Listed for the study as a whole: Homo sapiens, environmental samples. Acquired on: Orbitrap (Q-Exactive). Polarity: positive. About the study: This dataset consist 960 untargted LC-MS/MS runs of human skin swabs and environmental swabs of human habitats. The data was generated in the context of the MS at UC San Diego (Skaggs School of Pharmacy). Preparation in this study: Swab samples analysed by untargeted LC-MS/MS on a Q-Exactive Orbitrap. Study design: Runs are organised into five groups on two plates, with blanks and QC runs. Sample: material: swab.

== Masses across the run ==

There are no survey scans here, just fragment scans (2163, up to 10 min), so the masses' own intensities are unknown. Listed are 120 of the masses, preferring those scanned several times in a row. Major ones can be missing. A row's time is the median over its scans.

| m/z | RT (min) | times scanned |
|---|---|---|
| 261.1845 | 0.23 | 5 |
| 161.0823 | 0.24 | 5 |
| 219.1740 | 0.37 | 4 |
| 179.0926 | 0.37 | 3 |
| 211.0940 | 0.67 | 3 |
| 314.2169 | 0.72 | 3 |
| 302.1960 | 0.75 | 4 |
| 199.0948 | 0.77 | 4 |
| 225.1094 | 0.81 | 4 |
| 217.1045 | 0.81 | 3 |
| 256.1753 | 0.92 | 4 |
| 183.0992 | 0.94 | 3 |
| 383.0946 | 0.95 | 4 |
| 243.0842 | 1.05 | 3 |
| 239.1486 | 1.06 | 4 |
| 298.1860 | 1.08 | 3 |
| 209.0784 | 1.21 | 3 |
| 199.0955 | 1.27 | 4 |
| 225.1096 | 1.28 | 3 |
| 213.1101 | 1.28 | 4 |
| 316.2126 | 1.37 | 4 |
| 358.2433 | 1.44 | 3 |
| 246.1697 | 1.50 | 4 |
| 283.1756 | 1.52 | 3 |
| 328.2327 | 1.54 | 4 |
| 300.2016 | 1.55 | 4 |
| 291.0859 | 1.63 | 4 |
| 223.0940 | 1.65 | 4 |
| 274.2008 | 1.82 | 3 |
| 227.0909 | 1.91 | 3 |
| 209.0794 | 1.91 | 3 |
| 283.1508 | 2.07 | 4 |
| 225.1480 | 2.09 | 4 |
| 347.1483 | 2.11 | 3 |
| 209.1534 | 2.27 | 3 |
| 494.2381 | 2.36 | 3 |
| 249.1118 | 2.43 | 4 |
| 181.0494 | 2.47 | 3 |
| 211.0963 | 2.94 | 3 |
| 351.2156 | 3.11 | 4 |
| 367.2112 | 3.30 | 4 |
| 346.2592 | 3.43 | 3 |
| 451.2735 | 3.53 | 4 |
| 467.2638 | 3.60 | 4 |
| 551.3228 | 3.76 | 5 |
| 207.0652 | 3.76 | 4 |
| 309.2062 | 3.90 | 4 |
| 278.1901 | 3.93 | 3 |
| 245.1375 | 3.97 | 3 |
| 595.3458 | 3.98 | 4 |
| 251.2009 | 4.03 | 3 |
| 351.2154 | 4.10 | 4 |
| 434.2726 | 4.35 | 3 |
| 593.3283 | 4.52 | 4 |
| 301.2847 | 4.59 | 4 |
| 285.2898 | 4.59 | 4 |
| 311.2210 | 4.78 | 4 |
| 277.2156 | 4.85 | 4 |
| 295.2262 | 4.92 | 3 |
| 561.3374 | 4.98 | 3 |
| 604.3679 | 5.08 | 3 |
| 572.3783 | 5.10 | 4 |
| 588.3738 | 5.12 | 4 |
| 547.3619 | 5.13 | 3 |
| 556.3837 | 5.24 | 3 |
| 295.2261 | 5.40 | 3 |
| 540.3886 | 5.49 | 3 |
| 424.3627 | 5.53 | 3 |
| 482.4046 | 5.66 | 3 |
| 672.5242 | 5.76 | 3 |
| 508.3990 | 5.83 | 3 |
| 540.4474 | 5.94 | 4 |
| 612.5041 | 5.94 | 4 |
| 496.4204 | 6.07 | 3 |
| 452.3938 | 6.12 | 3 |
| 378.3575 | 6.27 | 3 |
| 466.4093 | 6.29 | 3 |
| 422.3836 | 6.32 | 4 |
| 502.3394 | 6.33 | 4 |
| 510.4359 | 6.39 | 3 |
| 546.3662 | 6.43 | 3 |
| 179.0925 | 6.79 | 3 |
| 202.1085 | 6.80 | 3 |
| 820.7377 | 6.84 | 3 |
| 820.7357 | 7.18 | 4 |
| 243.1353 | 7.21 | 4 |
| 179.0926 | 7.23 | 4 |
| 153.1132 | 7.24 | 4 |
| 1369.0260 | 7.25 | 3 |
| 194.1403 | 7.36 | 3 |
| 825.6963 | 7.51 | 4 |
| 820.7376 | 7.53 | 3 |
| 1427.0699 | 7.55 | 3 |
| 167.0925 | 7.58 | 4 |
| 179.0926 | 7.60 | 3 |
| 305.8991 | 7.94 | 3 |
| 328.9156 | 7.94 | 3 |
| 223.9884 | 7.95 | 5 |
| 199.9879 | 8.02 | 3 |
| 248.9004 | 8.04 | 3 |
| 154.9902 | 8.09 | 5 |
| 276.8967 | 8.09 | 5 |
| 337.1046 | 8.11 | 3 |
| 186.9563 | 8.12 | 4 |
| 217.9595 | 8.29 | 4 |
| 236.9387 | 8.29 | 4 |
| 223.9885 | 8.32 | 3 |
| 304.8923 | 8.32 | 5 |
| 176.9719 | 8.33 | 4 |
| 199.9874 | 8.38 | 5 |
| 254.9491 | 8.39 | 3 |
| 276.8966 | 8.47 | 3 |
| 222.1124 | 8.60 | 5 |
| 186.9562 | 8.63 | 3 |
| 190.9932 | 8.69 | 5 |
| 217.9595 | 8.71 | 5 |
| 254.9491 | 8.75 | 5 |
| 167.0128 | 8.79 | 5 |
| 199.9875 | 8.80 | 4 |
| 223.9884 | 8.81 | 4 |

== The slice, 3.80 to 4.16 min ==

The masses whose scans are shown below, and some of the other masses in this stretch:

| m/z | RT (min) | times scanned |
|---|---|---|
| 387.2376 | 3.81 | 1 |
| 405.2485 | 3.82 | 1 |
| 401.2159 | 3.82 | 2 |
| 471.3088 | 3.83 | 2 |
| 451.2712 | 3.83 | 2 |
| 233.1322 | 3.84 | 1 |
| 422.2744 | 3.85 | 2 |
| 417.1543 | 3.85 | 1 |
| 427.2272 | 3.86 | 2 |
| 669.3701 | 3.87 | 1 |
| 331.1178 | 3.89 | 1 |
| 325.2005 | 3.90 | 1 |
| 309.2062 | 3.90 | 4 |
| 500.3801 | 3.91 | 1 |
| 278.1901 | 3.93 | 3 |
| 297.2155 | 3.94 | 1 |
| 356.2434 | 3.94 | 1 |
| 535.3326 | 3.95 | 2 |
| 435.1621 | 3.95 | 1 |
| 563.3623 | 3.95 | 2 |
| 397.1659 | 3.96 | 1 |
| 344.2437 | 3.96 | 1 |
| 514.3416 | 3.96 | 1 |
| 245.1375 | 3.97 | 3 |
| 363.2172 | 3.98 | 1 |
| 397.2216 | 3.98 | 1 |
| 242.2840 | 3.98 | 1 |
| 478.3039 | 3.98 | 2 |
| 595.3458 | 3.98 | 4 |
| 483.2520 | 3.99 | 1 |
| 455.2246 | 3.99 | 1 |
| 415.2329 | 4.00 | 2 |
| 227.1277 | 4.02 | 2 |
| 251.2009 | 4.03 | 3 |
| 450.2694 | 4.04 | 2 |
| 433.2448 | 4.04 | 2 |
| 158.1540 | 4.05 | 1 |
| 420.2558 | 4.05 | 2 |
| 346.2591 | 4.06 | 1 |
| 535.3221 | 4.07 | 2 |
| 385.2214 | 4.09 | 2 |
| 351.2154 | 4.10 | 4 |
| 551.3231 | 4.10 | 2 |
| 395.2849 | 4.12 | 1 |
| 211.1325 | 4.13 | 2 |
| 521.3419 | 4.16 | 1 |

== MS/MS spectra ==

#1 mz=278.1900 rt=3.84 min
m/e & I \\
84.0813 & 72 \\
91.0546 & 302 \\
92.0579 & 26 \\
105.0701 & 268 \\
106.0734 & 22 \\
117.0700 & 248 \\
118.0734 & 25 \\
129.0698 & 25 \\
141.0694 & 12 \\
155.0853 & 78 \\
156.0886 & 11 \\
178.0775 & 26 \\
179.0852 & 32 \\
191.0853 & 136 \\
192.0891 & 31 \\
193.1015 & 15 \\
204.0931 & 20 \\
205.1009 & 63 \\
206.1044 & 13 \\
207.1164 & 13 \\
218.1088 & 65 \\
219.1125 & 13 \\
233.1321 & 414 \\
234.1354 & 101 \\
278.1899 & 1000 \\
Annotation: C20H23N, seen as [M+H]+. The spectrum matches Amitriptyline, CN(C)CCC=C1c2ccccc2CCc2ccccc21 (MSI level 2).
Peak formulas, by exact mass:
  m/z 278.1899 C20H24N+ (precursor)
  m/z 233.1321 C18H17+
  m/z 218.1088 C17H14+•
  m/z 207.1164 C16H15+ (*C=C1c2ccccc2CCc2ccccc21)
  m/z 205.1009 C16H13+ (*C=C1c2ccccc2CCc2ccccc21)
  m/z 193.1015 C15H13+
  m/z 191.0853 C15H11+
  m/z 179.0852 C14H11+
  m/z 155.0853 C12H11+
  m/z 141.0694 C11H9+
  m/z 129.0698 C10H9+
  m/z 117.0700 C9H9+
  m/z 105.0701 C8H9+
  m/z 91.0546 C7H7+ benzyl/tropylium
  m/z 84.0813 C5H10N+

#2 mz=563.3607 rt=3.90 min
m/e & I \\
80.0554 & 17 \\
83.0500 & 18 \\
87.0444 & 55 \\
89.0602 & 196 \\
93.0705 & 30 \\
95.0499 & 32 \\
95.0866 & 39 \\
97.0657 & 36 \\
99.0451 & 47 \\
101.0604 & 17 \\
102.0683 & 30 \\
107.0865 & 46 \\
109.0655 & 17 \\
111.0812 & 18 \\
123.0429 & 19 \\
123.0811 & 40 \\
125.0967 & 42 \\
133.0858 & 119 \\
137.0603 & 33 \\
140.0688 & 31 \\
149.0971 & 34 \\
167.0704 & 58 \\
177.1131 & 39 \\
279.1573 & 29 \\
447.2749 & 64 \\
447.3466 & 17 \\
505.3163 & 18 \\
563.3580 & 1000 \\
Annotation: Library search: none. No formula scored well. By mass alone: 137.0603 C8H9O2+, 125.0967 C8H13O+, 123.0811 C8H11O+, 111.0812 C7H11O+, 109.0655 C7H9O+, 101.0604 C5H9O2+, 95.0499 C6H7O+, 93.0705 C7H9+, 89.0602 C4H9O2+, 87.0444 C4H7O2+. Often a marker: 89.0602 (polyethylene glycol unit); isomers are possible.

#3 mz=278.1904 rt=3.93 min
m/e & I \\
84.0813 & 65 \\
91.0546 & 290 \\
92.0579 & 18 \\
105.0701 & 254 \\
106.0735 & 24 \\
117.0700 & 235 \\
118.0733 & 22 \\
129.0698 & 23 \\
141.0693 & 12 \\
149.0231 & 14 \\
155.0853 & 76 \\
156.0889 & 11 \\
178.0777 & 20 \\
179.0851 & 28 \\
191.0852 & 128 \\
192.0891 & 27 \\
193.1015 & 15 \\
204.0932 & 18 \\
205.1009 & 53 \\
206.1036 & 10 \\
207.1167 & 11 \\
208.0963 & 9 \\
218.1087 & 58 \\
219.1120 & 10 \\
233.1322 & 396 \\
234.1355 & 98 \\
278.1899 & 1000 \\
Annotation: Amitriptyline, C20H23N, [M+H]+, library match (level 2). SMILES CN(C)CCC=C1c2ccccc2CCc2ccccc21.
Peak formulas, by exact mass:
  m/z 278.1899 C20H24N+ (precursor)
  m/z 233.1322 C18H17+
  m/z 218.1087 C17H14+•
  m/z 207.1167 C16H15+ (*C=C1c2ccccc2CCc2ccccc21)
  m/z 205.1009 C16H13+ (*C=C1c2ccccc2CCc2ccccc21)
  m/z 193.1015 C15H13+
  m/z 191.0852 C15H11+
  m/z 179.0851 C14H11+
  m/z 155.0853 C12H11+
  m/z 141.0693 C11H9+
  m/z 129.0698 C10H9+
  m/z 117.0700 C9H9+
  m/z 105.0701 C8H9+
  m/z 91.0546 C7H7+ benzyl/tropylium
  m/z 84.0813 C5H10N+

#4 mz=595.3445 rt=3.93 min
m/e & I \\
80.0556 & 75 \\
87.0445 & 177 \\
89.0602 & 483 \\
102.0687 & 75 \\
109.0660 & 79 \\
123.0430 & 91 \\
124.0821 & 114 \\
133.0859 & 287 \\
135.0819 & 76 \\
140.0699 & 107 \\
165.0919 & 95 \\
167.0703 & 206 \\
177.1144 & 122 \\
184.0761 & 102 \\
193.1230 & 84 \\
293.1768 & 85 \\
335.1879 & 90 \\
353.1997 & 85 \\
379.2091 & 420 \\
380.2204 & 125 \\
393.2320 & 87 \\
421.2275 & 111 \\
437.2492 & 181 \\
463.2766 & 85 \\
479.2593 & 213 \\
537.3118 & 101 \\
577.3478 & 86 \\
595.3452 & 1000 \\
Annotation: Likely formula C30H52O10 ([M+Na]+, ion C30H52NaO10+). This scan alone may not settle the call.
Peak formulas, by exact mass:
  m/z 595.3452 C30H52NaO10+ (precursor)
  m/z 380.2204 C21H32O6+•
  m/z 379.2091 C19H32NaO6+
  m/z 193.1230 C12H17O2+
  m/z 167.0703 C9H11O3+
  m/z 165.0919 C10H13O2+
  m/z 133.0859 C6H13O3+
  m/z 89.0602 C4H9O2+
  m/z 87.0445 C4H7O2+

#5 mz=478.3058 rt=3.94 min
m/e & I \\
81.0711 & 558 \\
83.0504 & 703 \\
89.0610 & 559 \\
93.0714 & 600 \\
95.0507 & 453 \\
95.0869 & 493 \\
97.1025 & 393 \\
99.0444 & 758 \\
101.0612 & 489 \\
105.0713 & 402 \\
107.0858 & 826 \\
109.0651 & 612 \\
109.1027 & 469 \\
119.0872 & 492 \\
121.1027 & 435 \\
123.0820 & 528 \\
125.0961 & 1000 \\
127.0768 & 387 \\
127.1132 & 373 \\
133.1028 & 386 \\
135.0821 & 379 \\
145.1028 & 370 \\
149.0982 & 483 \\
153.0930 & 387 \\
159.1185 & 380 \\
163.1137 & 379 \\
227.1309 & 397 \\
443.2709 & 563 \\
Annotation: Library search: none. No formula scored well. Precursor loses H2O + NH3 to 443.2709. By mass alone: 125.0961 C8H13O+, 109.0651 C7H9O+, 107.0858 C8H11+, 99.0444 C5H7O2+.

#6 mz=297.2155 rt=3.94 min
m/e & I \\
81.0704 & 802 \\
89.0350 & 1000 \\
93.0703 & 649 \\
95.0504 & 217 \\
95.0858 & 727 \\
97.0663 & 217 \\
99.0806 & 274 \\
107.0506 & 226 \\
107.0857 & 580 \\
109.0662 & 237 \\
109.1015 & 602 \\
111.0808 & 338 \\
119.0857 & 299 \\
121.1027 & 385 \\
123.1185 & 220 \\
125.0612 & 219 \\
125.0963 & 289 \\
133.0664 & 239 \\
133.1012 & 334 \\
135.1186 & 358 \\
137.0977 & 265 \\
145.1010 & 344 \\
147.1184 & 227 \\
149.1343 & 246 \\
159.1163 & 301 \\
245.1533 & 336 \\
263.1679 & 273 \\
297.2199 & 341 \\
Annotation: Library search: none. No formula scored well. By mass alone: 133.1012 C10H13+, 125.0963 C8H13O+, 119.0857 C9H11+, 107.0857 C8H11+, 99.0806 C6H11O+, 95.0858 C7H11+, 93.0703 C7H9+, 81.0704 C6H9+.

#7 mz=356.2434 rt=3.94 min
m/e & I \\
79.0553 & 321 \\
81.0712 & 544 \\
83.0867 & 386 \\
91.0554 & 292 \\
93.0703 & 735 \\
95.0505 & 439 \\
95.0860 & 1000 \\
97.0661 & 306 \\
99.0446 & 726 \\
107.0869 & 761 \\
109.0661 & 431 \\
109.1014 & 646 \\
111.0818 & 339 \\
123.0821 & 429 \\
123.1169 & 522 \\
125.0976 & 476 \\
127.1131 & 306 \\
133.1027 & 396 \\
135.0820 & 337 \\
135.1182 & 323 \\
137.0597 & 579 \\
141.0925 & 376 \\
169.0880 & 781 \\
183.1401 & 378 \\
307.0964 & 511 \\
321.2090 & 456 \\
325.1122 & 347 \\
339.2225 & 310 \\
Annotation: Ion formula probably C19H34NO5+. This scan alone may not settle the call.

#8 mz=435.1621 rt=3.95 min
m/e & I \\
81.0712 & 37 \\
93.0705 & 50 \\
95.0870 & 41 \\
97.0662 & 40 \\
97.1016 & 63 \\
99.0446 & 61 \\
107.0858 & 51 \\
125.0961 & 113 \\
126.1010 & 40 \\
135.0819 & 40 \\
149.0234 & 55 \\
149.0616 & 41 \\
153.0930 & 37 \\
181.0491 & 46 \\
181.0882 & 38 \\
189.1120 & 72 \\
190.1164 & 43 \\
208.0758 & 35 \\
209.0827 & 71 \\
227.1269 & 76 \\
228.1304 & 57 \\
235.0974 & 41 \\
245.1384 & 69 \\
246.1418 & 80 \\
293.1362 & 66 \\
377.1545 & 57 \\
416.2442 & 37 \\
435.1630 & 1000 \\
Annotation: Ion formula probably C22H27O9+. Another ion of the same compound would help confirm this.

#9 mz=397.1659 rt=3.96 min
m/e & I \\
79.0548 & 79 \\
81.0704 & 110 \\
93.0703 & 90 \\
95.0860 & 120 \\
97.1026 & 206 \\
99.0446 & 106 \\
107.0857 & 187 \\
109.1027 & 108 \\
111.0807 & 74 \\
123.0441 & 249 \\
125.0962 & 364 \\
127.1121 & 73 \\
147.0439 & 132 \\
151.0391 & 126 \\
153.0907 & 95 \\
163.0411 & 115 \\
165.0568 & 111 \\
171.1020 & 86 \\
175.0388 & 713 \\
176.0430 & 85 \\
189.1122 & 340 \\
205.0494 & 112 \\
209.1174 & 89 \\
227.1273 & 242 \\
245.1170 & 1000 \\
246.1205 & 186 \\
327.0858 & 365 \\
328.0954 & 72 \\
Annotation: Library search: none. Tentative formulas, best first: C23H25O6+ 0.12. By mass alone: 171.1020 C9H15O3+, 127.1121 C8H15O+, 125.0962 C8H13O+, 123.0441 C7H7O2+, 111.0807 C7H11O+, 107.0857 C8H11+, 99.0446 C5H7O2+, 95.0860 C7H11+, 93.0703 C7H9+, 81.0704 C6H9+, 79.0548 C6H7+.

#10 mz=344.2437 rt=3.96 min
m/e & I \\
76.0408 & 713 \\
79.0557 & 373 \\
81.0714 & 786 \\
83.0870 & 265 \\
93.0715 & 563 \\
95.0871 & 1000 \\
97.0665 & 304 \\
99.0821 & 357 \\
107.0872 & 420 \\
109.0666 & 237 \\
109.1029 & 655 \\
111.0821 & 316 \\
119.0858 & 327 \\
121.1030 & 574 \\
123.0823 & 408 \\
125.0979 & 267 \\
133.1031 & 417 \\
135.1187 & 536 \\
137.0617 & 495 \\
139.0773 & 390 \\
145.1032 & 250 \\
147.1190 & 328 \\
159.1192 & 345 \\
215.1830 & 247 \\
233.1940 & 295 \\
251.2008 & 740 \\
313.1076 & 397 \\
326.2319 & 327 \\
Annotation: Ion formula probably C18H34NO5+. This scan alone may not settle the call. Some main peaks are unassigned, so the spectrum may be mixed.

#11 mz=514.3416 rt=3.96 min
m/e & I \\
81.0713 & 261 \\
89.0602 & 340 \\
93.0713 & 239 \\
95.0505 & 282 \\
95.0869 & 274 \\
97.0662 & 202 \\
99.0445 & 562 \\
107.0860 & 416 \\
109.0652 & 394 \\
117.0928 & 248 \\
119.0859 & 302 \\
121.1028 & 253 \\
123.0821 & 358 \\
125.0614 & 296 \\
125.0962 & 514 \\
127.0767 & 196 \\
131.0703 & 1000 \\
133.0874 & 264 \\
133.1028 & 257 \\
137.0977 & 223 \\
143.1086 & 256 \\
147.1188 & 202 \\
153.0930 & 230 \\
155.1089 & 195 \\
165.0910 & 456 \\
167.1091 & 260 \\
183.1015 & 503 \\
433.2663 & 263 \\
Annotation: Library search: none. No formula scored well. By mass alone: 131.0703 C6H11O3+, 125.0962 C8H13O+, 119.0859 C9H11+, 109.0652 C7H9O+, 107.0860 C8H11+, 99.0445 C5H7O2+, 89.0602 C4H9O2+. Often a marker: 89.0602 (polyethylene glycol unit); isomers are possible.

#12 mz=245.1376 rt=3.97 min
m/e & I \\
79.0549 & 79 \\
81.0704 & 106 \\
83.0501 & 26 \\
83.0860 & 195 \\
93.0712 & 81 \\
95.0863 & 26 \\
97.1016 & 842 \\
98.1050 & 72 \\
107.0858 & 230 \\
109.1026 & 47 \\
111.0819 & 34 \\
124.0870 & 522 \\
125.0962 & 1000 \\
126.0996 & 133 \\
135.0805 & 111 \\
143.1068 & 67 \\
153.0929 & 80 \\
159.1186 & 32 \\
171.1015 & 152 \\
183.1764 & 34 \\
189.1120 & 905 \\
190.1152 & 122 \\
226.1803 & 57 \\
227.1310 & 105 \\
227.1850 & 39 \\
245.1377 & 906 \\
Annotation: Ion formula C12H21O5+; adduct and structure open.
Peak formulas, by exact mass:
  m/z 245.1377 C12H21O5+ (precursor)
  m/z 189.1120 C9H17O4+
  m/z 171.1015 C9H15O3+
  m/z 143.1068 C8H15O2+
  m/z 135.0805 C9H11O+
  m/z 125.0962 C8H13O+
  m/z 107.0858 C8H11+
  m/z 97.1016 C7H13+
  m/z 83.0860 C6H11+
  m/z 81.0704 C6H9+
  m/z 79.0549 C6H7+

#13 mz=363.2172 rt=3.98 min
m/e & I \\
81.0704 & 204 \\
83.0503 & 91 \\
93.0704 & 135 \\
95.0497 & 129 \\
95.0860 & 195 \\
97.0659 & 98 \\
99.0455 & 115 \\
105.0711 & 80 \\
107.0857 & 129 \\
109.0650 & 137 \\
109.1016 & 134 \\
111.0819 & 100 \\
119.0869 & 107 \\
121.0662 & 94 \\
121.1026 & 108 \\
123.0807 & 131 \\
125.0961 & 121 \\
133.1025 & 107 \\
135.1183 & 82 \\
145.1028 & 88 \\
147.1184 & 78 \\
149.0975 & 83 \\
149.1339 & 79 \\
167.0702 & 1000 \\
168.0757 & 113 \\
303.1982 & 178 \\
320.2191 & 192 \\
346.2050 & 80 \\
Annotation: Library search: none. No formula scored well. By mass alone: 125.0961 C8H13O+, 123.0807 C8H11O+, 109.1016 C8H13+, 109.0650 C7H9O+, 107.0857 C8H11+, 95.0860 C7H11+, 95.0497 C6H7O+, 93.0704 C7H9+, 81.0704 C6H9+.

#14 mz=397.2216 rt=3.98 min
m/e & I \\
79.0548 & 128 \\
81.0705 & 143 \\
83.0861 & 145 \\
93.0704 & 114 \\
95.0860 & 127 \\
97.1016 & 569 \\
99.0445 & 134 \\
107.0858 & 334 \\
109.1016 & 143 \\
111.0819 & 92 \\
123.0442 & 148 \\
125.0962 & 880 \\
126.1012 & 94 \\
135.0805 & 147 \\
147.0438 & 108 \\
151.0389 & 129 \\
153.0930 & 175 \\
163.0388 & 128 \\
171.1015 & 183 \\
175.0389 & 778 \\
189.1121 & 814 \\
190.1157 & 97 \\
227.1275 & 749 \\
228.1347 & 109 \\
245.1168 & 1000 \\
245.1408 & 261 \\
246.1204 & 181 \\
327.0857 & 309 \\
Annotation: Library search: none. No formula scored well. By mass alone: 135.0805 C9H11O+, 125.0962 C8H13O+, 123.0442 C7H7O2+, 109.1016 C8H13+, 107.0858 C8H11+, 99.0445 C5H7O2+, 97.1016 C7H13+, 95.0860 C7H11+, 93.0704 C7H9+, 83.0861 C6H11+, 81.0705 C6H9+, 79.0548 C6H7+.

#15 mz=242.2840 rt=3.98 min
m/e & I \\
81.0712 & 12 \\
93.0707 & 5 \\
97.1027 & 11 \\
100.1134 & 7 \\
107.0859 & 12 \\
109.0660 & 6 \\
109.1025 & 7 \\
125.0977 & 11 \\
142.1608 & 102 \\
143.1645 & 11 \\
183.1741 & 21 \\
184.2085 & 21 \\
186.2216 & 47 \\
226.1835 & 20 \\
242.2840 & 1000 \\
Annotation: Ion formula C16H36N+; adduct and structure open. This scan alone may not settle the call.

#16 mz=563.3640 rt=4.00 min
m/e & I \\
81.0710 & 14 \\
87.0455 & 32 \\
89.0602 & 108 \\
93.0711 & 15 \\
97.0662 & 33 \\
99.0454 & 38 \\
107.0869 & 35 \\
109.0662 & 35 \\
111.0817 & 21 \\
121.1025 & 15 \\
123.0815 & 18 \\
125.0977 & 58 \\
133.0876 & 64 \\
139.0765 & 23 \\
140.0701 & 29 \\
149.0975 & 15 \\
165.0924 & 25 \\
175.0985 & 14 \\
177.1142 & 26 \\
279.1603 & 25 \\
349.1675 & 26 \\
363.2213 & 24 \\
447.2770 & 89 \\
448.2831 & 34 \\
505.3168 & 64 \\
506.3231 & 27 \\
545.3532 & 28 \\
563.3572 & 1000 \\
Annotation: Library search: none. No formula scored well. Precursor loses H2O to 545.3532. By mass alone: 89.0602 C4H9O2+. Often a marker: 89.0602 (polyethylene glycol unit); isomers are possible.

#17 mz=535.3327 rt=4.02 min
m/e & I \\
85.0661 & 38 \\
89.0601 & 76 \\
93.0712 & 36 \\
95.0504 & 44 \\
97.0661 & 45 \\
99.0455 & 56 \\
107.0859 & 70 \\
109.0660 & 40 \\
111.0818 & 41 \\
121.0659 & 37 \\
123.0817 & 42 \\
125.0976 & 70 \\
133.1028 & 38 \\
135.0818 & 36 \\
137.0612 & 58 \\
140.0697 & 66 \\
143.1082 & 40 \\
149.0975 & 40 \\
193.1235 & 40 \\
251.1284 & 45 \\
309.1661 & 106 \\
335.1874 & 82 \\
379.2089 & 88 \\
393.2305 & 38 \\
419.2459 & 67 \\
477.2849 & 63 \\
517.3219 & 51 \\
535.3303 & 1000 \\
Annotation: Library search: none. No formula scored well. Precursor loses H2O to 517.3219. By mass alone: 107.0859 C8H11+, 89.0601 C4H9O2+. Often a marker: 89.0601 (polyethylene glycol unit); isomers are possible.

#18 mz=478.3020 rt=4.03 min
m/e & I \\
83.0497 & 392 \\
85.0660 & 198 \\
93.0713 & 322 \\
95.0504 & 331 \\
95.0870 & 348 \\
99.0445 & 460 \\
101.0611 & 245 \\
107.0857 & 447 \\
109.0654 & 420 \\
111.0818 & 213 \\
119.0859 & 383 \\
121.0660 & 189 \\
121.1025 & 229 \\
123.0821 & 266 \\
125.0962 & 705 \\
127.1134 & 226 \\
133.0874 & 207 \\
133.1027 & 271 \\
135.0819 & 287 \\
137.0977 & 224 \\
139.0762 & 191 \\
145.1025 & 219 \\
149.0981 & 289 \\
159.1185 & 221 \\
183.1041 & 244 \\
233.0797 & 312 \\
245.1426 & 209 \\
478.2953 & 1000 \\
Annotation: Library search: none. No formula scored well. By mass alone: 139.0762 C8H11O2+, 125.0962 C8H13O+, 119.0859 C9H11+, 109.0654 C7H9O+, 107.0857 C8H11+, 99.0445 C5H7O2+, 83.0497 C5H7O+.

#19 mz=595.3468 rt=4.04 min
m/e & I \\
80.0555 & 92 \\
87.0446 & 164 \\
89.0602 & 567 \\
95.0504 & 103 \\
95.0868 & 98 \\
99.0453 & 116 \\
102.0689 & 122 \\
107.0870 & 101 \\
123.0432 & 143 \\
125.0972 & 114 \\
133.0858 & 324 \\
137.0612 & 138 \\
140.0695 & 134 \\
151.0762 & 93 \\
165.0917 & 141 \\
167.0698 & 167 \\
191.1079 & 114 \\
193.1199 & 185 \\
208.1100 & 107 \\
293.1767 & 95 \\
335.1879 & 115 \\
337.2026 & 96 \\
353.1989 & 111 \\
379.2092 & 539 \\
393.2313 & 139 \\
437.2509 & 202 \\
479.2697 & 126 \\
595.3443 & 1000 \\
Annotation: Likely formula C30H52O10 ([M+Na]+, ion C30H52NaO10+). This scan alone may not settle the call.
Peak formulas, by exact mass:
  m/z 595.3443 C30H52NaO10+ (precursor)
  m/z 437.2509 C22H38NaO7+
  m/z 379.2092 C19H32NaO6+
  m/z 337.2026 C19H29O5+
  m/z 208.1100 C12H16O3+•
  m/z 193.1199 C10H18NaO2+
  m/z 191.1079 C12H15O2+
  m/z 167.0698 C9H11O3+
  m/z 165.0917 C10H13O2+
  m/z 151.0762 C9H11O2+
  m/z 133.0858 C6H13O3+
  m/z 125.0972 C8H13O+
  m/z 123.0432 C7H7O2+
  m/z 89.0602 C4H9O2+
  m/z 87.0446 C4H7O2+

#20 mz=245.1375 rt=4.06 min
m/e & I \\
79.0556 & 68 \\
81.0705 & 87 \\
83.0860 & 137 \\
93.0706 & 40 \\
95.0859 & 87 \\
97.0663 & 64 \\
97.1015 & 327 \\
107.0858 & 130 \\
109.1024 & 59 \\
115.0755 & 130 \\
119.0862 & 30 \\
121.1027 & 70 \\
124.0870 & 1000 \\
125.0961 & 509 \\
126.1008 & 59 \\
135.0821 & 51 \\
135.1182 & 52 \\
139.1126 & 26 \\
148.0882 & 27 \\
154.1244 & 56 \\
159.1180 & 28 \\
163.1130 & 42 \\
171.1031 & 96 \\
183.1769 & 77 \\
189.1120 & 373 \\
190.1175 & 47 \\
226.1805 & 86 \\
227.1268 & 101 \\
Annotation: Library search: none. No formula scored well. Precursor loses H2O to 227.1268, C6H10O5 to 83.0860. By mass alone: 125.0961 C8H13O+, 124.0870 C6H10N3+, 115.0755 C6H11O2+, 107.0858 C8H11+, 97.1015 C7H13+, 95.0859 C7H11+, 83.0860 C6H11+, 81.0705 C6H9+.

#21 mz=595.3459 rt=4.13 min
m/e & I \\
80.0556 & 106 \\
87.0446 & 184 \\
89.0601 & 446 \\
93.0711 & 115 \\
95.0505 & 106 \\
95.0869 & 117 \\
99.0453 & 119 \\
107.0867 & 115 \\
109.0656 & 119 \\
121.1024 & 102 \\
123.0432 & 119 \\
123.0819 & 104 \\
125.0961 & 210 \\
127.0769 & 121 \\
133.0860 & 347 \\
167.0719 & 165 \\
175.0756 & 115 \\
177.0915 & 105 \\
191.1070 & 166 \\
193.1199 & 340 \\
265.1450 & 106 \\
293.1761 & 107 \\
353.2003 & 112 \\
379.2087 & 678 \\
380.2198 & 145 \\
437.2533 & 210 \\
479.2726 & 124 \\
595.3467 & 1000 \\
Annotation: Likely formula C30H52O10 ([M+Na]+, ion C30H52NaO10+). This scan alone may not settle the call.
Peak formulas, by exact mass:
  m/z 595.3467 C30H52NaO10+ (precursor)
  m/z 380.2198 C21H32O6+•
  m/z 379.2087 C19H32NaO6+
  m/z 293.1761 C17H25O4+
  m/z 265.1450 C15H21O4+
  m/z 193.1199 C10H18NaO2+
  m/z 191.1070 C12H15O2+
  m/z 177.0915 C11H13O2+
  m/z 175.0756 C11H11O2+
  m/z 133.0860 C6H13O3+
  m/z 125.0961 C8H13O+
  m/z 109.0656 C7H9O+
  m/z 107.0867 C8H11+
  m/z 89.0601 C4H9O2+
  m/z 87.0446 C4H7O2+

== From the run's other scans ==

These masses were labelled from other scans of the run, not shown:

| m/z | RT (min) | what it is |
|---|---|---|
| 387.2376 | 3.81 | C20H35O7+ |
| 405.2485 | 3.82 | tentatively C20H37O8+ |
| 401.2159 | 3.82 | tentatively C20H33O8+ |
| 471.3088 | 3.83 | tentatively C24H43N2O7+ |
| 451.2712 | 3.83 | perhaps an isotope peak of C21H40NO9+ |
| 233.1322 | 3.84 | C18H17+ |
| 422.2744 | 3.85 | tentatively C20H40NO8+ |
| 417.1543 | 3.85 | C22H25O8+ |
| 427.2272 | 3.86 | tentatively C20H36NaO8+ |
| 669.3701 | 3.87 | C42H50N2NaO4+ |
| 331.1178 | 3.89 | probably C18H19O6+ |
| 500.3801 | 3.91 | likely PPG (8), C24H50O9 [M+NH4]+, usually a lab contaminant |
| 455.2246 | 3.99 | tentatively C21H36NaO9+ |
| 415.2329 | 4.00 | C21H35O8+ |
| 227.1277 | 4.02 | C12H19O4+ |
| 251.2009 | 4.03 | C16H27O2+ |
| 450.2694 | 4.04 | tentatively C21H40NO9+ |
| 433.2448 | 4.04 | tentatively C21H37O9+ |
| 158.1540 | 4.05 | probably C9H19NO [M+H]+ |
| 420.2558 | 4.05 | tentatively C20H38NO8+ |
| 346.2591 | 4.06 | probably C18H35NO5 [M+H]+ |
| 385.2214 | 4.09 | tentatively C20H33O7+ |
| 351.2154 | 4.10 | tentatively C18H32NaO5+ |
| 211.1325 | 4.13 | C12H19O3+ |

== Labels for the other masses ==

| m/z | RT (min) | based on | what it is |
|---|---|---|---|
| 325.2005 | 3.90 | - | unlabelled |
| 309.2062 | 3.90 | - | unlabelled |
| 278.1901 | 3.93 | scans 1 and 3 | putatively Amitriptyline, C20H23N [M+H]+ |
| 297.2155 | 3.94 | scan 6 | unlabelled |
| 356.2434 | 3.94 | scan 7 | tentatively C19H34NO5+ |
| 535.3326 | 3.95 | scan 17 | unlabelled |
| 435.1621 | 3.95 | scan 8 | tentatively C22H27O9+ |
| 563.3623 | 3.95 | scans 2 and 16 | unlabelled |
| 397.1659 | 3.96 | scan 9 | unlabelled |
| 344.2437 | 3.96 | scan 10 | tentatively C18H34NO5+ (the spectrum may be mixed) |
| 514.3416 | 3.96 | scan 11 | unlabelled |
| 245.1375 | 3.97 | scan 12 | C12H21O5+ |
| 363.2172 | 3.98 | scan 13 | unlabelled |
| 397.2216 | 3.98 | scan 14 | unlabelled |
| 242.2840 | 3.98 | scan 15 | probably C16H36N+ |
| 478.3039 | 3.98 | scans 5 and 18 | unlabelled |
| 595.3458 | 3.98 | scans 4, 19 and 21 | probably C30H52O10 [M+Na]+ |
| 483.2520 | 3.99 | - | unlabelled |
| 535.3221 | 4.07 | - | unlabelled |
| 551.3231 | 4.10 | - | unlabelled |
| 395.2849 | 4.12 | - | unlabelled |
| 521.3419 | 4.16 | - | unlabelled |